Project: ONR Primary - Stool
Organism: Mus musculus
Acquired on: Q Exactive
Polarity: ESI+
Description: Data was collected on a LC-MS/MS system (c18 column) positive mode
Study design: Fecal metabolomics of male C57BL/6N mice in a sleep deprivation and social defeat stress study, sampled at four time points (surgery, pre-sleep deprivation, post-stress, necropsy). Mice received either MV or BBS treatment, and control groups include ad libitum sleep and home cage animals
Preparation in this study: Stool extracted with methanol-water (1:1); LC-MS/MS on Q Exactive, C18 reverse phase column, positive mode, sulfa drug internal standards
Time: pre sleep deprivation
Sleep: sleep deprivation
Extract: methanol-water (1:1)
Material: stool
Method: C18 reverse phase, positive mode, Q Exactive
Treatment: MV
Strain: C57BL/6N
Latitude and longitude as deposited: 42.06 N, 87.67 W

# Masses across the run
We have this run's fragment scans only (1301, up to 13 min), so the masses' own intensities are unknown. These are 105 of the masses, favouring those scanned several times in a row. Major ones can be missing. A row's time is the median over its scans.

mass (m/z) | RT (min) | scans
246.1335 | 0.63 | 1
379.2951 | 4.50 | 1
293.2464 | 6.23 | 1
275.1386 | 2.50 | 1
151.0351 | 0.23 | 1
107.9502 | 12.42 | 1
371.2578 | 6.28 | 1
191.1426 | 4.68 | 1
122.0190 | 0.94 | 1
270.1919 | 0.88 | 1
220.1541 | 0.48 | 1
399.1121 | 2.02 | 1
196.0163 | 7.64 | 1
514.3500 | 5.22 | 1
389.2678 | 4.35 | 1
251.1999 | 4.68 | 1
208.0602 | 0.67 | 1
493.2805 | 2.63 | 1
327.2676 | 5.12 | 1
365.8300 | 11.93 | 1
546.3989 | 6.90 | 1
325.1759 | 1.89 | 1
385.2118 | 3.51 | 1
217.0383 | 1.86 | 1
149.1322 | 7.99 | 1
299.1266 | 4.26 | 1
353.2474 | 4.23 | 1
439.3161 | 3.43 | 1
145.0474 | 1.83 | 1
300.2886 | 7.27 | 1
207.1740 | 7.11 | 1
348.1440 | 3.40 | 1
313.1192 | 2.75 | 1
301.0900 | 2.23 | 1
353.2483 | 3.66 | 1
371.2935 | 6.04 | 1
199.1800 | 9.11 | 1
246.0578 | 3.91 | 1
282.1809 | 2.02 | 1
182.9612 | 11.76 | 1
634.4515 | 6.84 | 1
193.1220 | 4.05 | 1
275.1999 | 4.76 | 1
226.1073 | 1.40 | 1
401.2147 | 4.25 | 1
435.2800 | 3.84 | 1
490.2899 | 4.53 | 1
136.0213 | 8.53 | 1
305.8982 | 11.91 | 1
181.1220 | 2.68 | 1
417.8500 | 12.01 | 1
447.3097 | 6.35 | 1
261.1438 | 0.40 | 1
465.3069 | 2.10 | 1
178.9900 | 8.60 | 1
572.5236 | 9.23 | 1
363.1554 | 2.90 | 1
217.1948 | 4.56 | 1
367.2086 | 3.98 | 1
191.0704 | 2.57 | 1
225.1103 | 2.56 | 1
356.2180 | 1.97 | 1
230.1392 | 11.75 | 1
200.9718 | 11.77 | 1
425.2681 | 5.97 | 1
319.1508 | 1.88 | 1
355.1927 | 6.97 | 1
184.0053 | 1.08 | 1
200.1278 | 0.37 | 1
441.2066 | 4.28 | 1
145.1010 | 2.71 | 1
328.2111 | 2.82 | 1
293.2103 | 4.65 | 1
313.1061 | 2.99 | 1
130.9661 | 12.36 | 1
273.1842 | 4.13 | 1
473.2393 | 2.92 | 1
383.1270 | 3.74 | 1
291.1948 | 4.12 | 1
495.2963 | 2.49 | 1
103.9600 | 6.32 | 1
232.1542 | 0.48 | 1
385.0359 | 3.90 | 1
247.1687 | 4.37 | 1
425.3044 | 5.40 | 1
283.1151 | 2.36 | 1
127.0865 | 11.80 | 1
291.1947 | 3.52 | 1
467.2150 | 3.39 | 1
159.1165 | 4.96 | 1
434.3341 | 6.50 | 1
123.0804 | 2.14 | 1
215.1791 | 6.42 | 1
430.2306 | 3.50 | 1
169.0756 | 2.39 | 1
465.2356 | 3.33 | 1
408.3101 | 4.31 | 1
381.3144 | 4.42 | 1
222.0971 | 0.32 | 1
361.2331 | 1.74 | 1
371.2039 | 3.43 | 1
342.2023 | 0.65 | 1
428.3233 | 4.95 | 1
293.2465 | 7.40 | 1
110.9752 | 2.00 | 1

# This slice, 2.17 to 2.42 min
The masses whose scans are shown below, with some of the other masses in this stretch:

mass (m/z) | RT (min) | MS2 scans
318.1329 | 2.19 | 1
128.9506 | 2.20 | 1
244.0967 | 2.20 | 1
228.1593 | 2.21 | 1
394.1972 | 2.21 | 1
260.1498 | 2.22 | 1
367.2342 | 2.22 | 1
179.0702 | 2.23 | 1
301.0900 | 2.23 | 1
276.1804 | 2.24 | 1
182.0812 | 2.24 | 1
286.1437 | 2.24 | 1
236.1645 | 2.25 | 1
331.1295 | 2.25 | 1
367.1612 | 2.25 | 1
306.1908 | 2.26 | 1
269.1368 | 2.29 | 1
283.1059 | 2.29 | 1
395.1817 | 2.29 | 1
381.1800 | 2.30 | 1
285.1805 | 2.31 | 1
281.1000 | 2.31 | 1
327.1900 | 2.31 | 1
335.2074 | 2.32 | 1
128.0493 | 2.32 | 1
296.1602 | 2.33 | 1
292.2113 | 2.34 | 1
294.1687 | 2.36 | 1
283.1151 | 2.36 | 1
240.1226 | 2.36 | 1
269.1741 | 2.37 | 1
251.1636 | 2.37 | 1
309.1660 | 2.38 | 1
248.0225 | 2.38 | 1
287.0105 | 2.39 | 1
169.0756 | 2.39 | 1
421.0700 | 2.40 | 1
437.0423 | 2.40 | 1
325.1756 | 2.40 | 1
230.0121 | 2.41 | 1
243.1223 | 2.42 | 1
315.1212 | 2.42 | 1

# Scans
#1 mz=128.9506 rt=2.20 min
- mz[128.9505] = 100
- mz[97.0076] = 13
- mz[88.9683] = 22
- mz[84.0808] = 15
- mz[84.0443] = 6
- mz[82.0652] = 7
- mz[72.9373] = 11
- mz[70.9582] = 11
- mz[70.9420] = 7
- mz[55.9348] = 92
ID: Likely inorganic or metal-containing ion. Estimated probability 0.80.

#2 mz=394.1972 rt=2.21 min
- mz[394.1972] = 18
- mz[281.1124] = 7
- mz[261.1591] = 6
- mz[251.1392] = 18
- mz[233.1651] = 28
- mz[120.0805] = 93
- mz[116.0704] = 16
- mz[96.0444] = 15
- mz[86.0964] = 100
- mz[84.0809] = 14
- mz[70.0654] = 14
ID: Likely formula C19H27N3O6 ([M+H]+, ion C19H28N3O6+). Estimated probability 0.98. Class: Carboxylic acids and derivatives.
Chance of each structure for C19H27N3O6 [M+H]+: Ile-Phe-Asp, CCC(C)C(N)C(=O)NC(Cc1ccccc1)C(=O)NC(CC(=O)O)C(=O)O (51%); Leu-Phe-Asp, CC(C)CC(N)C(=O)NC(Cc1ccccc1)C(=O)NC(CC(=O)O)C(=O)O (9%); something else (40%)
Peak formulas, by exact mass: 70.0654: C4H8N+; 84.0809: C5H10N+; 86.0964: C5H12N+; 96.0444: C5H6NO+; 116.0704: C5H10NO2+; 120.0805: C8H10N+; 233.1651: C14H21N2O+; 251.1392: C13H19N2O3+; 261.1591: C15H21N2O2+; 281.1124: C13H17N2O5+; 394.1972: C19H28N3O6+ precursor

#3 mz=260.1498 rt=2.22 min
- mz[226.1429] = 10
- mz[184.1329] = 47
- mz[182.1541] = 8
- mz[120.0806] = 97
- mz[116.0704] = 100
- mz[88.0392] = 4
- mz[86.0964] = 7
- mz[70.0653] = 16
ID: Ion formula probably C12H22NO5+. Estimated probability 0.88.
Peak formulas, by exact mass: 70.0653: C4H8N+; 86.0964: C5H12N+; 88.0392: C3H6NO2+; 116.0704: C5H10NO2+; 120.0806: C8H10N+; 182.1541: C11H20NO+ (CH2O4 lost); 184.1329: C10H18NO2+ (C2H4O3 lost)

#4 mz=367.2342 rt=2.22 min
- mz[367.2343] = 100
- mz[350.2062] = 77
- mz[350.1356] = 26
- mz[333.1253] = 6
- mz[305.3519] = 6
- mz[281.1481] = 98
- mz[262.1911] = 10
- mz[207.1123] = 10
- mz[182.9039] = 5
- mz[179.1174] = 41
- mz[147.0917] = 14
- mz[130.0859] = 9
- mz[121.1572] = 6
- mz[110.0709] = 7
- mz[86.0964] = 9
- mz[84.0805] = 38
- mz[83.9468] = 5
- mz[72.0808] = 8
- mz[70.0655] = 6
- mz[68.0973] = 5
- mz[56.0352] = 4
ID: Likely formula C18H30N4O4 ([M+H]+, ion C18H31N4O4+). A better scan would help confirm this. Estimated probability 0.70.
Peak formulas, by exact mass: 70.0655: C4H8N+; 72.0808: C4H10N+; 84.0805: C5H10N+; 86.0964: C5H12N+; 110.0709: C5H8N3+; 130.0859: C6H12NO2+; 147.0917: C9H11N2+; 179.1174: C10H15N2O+; 207.1123: C11H15N2O2+; 262.1911: C15H24N3O+; 281.1481: C14H21N2O4+ (C4H10N2 lost); 350.2062: C18H28N3O4+ (NH3 lost); 367.2343: C18H31N4O4+ precursor

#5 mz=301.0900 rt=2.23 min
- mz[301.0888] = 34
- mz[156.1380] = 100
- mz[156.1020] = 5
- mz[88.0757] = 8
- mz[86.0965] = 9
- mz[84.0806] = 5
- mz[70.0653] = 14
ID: Low-mass fragments fit 88.0757 C4H10NO+, 86.0965 C5H12N+, 70.0653 C4H8N+. Formula: undetermined. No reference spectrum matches.

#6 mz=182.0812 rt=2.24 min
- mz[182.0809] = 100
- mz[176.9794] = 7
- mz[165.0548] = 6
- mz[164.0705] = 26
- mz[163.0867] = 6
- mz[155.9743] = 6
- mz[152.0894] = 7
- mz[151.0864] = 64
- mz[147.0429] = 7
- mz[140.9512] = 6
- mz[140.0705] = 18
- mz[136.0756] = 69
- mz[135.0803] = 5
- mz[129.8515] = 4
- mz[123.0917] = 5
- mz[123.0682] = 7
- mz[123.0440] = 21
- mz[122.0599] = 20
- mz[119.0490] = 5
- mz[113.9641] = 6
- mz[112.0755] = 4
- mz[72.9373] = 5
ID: Likely formula C9H11NO3 ([M+H]+, ion C9H12NO3+). Estimated probability 0.88.
Peak formulas, by exact mass: 112.0755: C6H10NO+ (C3H2O2 lost); 119.0490: C8H7O+ (CH5NO2 lost); 122.0599: C7H8NO+ (C2H4O2 lost); 123.0440: C7H7O2+ (C2H5NO lost); 123.0682: C7H9NO+•; 136.0756: C8H10NO+ (CH2O2 lost); 140.0705: C7H10NO2+ (C2H2O lost); 147.0429: C9H7O2+ (H2O + NH3 lost); 164.0705: C9H10NO2+ (H2O lost); 165.0548: C9H9O3+ (NH3 lost); 182.0809: C9H12NO3+ precursor

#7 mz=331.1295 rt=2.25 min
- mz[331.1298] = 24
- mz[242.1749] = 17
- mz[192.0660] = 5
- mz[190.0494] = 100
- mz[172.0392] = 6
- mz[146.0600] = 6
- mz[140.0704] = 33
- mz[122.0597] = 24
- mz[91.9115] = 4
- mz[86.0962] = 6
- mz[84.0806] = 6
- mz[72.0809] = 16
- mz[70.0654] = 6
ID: Low-mass fragments fit 140.0704 C7H10NO2+, 122.0597 C7H8NO+, 86.0962 C5H12N+, 84.0806 C5H10N+, 72.0809 C4H10N+, 70.0654 C4H8N+. Tentative formulas, best first: C17H19N2O5+, score 0.20. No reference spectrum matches.

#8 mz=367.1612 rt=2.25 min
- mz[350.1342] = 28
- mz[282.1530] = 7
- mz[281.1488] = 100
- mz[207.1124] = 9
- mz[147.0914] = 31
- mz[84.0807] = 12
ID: Ion formula probably C16H23N4O6+. A better scan would help confirm this. Estimated probability 0.78.
Peak formulas, by exact mass: 84.0807: C5H10N+; 147.0914: C9H11N2+; 207.1124: C11H15N2O2+; 281.1488: C14H21N2O4+ (C2H2N2O2 lost); 350.1342: C16H20N3O6+ (NH3 lost)

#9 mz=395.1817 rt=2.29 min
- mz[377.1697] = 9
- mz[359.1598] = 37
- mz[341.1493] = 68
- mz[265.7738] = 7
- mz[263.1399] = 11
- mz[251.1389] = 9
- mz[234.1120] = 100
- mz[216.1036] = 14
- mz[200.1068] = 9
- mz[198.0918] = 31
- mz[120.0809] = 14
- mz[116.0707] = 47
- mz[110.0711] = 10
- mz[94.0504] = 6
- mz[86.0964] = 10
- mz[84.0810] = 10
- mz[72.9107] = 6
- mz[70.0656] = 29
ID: Likely formula C19H26N2O7 ([M+H]+, ion C19H27N2O7+). A better scan would help confirm this. Estimated probability 0.77.
Peak formulas, by exact mass: 70.0656: C4H8N+; 84.0810: C5H10N+; 86.0964: C5H12N+; 94.0504: C2H8NO3+; 116.0707: C5H10NO2+; 120.0809: C8H10N+; 198.0918: C13H12NO+; 200.1068: C13H14NO+; 234.1120: C13H16NO3+; 251.1389: C13H19N2O3+; 263.1399: C14H19N2O3+; 341.1493: C19H21N2O4+ (3 H2O lost); 359.1598: C19H23N2O5+ (2 H2O lost); 377.1697: C19H25N2O6+ (H2O lost)

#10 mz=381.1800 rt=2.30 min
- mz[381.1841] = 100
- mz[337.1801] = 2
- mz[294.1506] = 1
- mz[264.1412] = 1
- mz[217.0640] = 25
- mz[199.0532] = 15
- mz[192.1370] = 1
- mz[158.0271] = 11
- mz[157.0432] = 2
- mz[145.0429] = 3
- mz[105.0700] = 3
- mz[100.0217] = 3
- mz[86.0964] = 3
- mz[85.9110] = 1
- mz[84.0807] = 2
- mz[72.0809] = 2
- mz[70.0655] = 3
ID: Low-mass fragments fit 105.0700 C8H9+, 86.0964 C5H12N+, 84.0807 C5H10N+, 72.0809 C4H10N+, 70.0655 C4H8N+. Formula: undetermined. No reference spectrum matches.

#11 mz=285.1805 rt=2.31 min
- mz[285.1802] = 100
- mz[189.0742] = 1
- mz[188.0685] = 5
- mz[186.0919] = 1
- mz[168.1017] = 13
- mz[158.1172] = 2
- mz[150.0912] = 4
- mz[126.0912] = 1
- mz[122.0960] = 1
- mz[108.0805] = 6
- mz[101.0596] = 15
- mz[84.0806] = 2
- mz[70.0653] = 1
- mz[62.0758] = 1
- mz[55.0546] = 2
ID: Ion formula probably C14H25N2O4+. Estimated probability 0.58.
Chance of each structure for C14H24N2O4 [M+H]+: O=C(O)CCCCN=CCCC=NCCCCC(=O)O (in silico) (13%); something else (87%)
Peak formulas, by exact mass: 55.0546: C4H7+; 70.0653: C4H8N+; 84.0806: C5H10N+; 101.0596: C5H9O2+; 108.0805: C7H10N+; 122.0960: C8H12N+; 126.0912: C7H12NO+; 150.0912: C9H12NO+; 158.1172: C8H16NO2+; 168.1017: C9H14NO2+; 186.0919: C12H12NO+; 285.1802: C14H25N2O4+ precursor

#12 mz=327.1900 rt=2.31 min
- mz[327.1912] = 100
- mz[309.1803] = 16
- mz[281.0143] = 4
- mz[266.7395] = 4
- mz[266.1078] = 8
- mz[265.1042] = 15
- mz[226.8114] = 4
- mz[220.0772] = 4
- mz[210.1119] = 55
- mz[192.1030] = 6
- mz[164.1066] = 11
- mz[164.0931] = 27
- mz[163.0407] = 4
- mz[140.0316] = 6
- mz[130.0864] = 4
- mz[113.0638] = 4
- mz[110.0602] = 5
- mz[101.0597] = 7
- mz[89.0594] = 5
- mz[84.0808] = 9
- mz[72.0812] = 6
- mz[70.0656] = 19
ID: Ion formula probably C16H27N2O5+. A better scan would help confirm this. Estimated probability 0.71.
Peak formulas, by exact mass: 70.0656: C4H8N+; 72.0812: C4H10N+; 84.0808: C5H10N+; 89.0594: C4H9O2+; 101.0597: C5H9O2+; 110.0602: C6H8NO+; 130.0864: C6H12NO2+; 164.1066: C10H14NO+; 210.1119: C11H16NO3+; 309.1803: C16H25N2O4+ (H2O lost); 327.1912: C16H27N2O5+ precursor

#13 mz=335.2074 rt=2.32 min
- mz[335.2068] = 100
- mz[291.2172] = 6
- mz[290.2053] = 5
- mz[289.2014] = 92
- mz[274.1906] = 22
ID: Neutral losses: CH2O2 to 289.2014. Tentative formulas, best first: C17H27N4O3+, score 0.87. If right, neutral C17H26N4O3, [M+H]+. Under C17H27N4O3+: fragments: 291.2172 C16H27N4O+, 289.2014 C16H25N4O+, 274.1906 C16H24N3O+. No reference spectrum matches.

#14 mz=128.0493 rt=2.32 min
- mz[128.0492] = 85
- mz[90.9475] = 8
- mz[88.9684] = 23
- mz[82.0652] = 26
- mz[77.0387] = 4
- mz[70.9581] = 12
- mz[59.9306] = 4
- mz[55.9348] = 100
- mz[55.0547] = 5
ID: Composition C9H6N+; not identified further. This ion alone may not settle the call. Much of the strong signal is not assigned to this ion.

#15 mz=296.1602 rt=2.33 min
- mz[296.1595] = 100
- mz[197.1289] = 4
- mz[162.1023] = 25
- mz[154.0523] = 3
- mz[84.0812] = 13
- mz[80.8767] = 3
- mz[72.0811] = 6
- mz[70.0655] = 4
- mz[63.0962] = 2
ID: Ion formula probably C14H22N3O4+. Estimated probability 0.60.
Peak formulas, by exact mass: 70.0655: C4H8N+; 72.0811: C4H10N+; 84.0812: C5H10N+; 154.0523: C10H6N2+•; 162.1023: C9H12N3+; 197.1289: C10H17N2O2+ (C4H5NO2 lost); 296.1595: C14H22N3O4+ precursor

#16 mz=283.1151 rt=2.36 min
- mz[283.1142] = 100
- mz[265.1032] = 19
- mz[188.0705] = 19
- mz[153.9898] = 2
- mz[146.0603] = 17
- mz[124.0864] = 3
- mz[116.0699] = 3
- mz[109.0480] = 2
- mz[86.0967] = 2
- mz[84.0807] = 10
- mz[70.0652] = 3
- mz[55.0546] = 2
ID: Low-mass fragments fit 124.0864 C6H10N3+, 116.0699 C5H10NO2+, 86.0967 C5H12N+, 84.0807 C5H10N+, 70.0652 C4H8N+, 55.0546 C4H7+. Possible markers: 84.0807 (lysine or pipecolate immonium), 70.0652 (proline immonium). Formula: undetermined. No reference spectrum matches.

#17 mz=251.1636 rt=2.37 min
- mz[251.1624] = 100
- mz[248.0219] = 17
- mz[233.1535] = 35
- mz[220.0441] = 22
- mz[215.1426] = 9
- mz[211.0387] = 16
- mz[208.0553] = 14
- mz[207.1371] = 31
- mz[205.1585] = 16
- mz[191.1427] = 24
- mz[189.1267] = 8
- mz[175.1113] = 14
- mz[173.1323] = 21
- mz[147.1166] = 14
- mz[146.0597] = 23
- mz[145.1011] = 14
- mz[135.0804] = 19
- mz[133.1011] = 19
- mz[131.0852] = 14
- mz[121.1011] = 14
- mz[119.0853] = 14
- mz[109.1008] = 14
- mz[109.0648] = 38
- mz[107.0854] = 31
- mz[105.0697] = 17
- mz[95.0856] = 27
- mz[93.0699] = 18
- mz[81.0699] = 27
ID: Neutral losses: H2O to 233.1535, 2 H2O to 215.1426, CH2O2 to 205.1585, C2H4O2 to 191.1427. Low-mass fragments fit 173.1323 C13H17+, 147.1166 C11H15+, 145.1011 C11H13+, 135.0804 C9H11O+, 133.1011 C10H13+, 131.0852 C10H11+, 121.1011 C9H13+, 119.0853 C9H11+, 109.1008 C8H13+, 109.0648 C7H9O+, 107.0854 C8H11+, 105.0697 C8H9+, 95.0856 C7H11+, 93.0699 C7H9+, 81.0699 C6H9+. Formula: undetermined. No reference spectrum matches.

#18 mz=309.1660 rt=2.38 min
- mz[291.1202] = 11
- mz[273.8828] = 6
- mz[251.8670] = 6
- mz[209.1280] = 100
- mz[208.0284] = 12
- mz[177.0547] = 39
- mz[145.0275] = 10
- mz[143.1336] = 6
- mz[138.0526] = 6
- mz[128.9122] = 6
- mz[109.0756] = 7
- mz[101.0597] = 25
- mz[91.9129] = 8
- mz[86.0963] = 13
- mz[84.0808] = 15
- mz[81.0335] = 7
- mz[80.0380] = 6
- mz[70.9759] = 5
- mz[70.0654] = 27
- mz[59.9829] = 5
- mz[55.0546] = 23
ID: Low-mass fragments fit 109.0756 C6H9N2+, 101.0597 C5H9O2+, 86.0963 C5H12N+, 84.0808 C5H10N+, 81.0335 C5H5O+, 70.0654 C4H8N+, 55.0546 C4H7+. Possible markers: 70.0654 (proline immonium). Tentative formulas, best first: C13H21N6O3+, score 0.10. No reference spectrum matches.

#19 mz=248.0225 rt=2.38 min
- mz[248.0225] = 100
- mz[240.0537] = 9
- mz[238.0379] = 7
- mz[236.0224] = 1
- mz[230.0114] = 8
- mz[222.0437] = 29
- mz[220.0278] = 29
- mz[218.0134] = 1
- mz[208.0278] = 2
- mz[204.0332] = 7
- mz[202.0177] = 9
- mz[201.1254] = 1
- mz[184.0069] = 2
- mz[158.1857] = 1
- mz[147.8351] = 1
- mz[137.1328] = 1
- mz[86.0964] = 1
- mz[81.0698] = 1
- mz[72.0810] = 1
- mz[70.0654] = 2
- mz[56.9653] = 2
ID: Likely calcium adduct ion: CaC10H10NO4+. Estimated probability 0.82.

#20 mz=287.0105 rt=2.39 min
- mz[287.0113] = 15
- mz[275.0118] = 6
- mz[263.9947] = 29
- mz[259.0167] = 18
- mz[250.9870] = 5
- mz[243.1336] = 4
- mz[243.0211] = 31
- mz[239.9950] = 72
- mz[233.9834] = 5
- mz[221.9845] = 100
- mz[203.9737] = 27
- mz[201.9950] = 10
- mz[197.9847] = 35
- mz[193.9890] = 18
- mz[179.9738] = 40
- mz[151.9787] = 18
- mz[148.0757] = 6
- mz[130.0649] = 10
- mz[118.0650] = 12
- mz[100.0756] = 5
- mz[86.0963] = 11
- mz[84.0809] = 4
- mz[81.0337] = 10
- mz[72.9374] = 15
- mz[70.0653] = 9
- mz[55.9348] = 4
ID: Likely iron adduct ion: FeC12H11N2O3+. Estimated probability 0.66.

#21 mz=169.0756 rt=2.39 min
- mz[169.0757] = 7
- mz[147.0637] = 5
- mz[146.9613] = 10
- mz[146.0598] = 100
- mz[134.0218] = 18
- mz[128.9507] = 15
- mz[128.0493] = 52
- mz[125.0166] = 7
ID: Likely calcium adduct ion: CaC5H13N4+. Estimated probability 0.74.

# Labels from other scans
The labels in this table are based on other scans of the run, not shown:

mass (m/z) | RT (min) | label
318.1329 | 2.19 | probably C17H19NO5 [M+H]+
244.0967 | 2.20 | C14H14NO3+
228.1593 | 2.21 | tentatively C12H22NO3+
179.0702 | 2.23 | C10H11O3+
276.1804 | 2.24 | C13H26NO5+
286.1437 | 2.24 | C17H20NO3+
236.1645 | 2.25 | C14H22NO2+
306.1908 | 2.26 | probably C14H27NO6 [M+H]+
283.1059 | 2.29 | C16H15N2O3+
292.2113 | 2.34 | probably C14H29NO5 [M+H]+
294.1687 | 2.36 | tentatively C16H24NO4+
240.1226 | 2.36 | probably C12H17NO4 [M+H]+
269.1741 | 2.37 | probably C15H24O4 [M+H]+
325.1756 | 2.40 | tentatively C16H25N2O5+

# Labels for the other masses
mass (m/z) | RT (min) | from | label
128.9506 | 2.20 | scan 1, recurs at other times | probably an inorganic or metal-containing ion (perhaps background, or a peak's tail)
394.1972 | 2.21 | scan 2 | probably C19H27N3O6 [M+H]+
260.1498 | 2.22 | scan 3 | tentatively C12H22NO5+
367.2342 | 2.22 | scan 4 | probably C18H30N4O4 [M+H]+
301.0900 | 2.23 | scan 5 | unknown
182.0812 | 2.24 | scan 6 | probably C9H11NO3 [M+H]+
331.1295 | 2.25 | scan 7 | unknown
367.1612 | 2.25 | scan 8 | tentatively C16H23N4O6+
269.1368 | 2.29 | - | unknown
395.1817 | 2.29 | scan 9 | probably C19H26N2O7 [M+H]+
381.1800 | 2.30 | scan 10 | unknown
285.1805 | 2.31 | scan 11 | tentatively C14H25N2O4+
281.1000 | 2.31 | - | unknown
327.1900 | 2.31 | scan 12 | tentatively C16H27N2O5+
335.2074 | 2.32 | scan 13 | unknown
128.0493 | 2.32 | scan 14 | probably C9H6N+ (the spectrum may be mixed)
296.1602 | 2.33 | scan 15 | tentatively C14H22N3O4+
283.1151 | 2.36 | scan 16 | unknown
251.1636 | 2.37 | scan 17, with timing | probably [M+H-H2O]+ of the molecule that gives 269.1741 (C15H24O4)
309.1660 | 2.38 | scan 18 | unknown
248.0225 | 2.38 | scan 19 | probably a calcium adduct ion
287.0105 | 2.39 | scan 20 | probably an iron adduct ion
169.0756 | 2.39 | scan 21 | probably a calcium adduct ion
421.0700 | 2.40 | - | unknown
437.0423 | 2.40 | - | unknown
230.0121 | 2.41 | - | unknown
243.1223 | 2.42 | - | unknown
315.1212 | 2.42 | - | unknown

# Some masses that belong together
- At 2.37 min, 2 masses probably come from one molecule, C15H24O4: 269.1741 [M+H]+ and 251.1636 [M+H-H2O]+.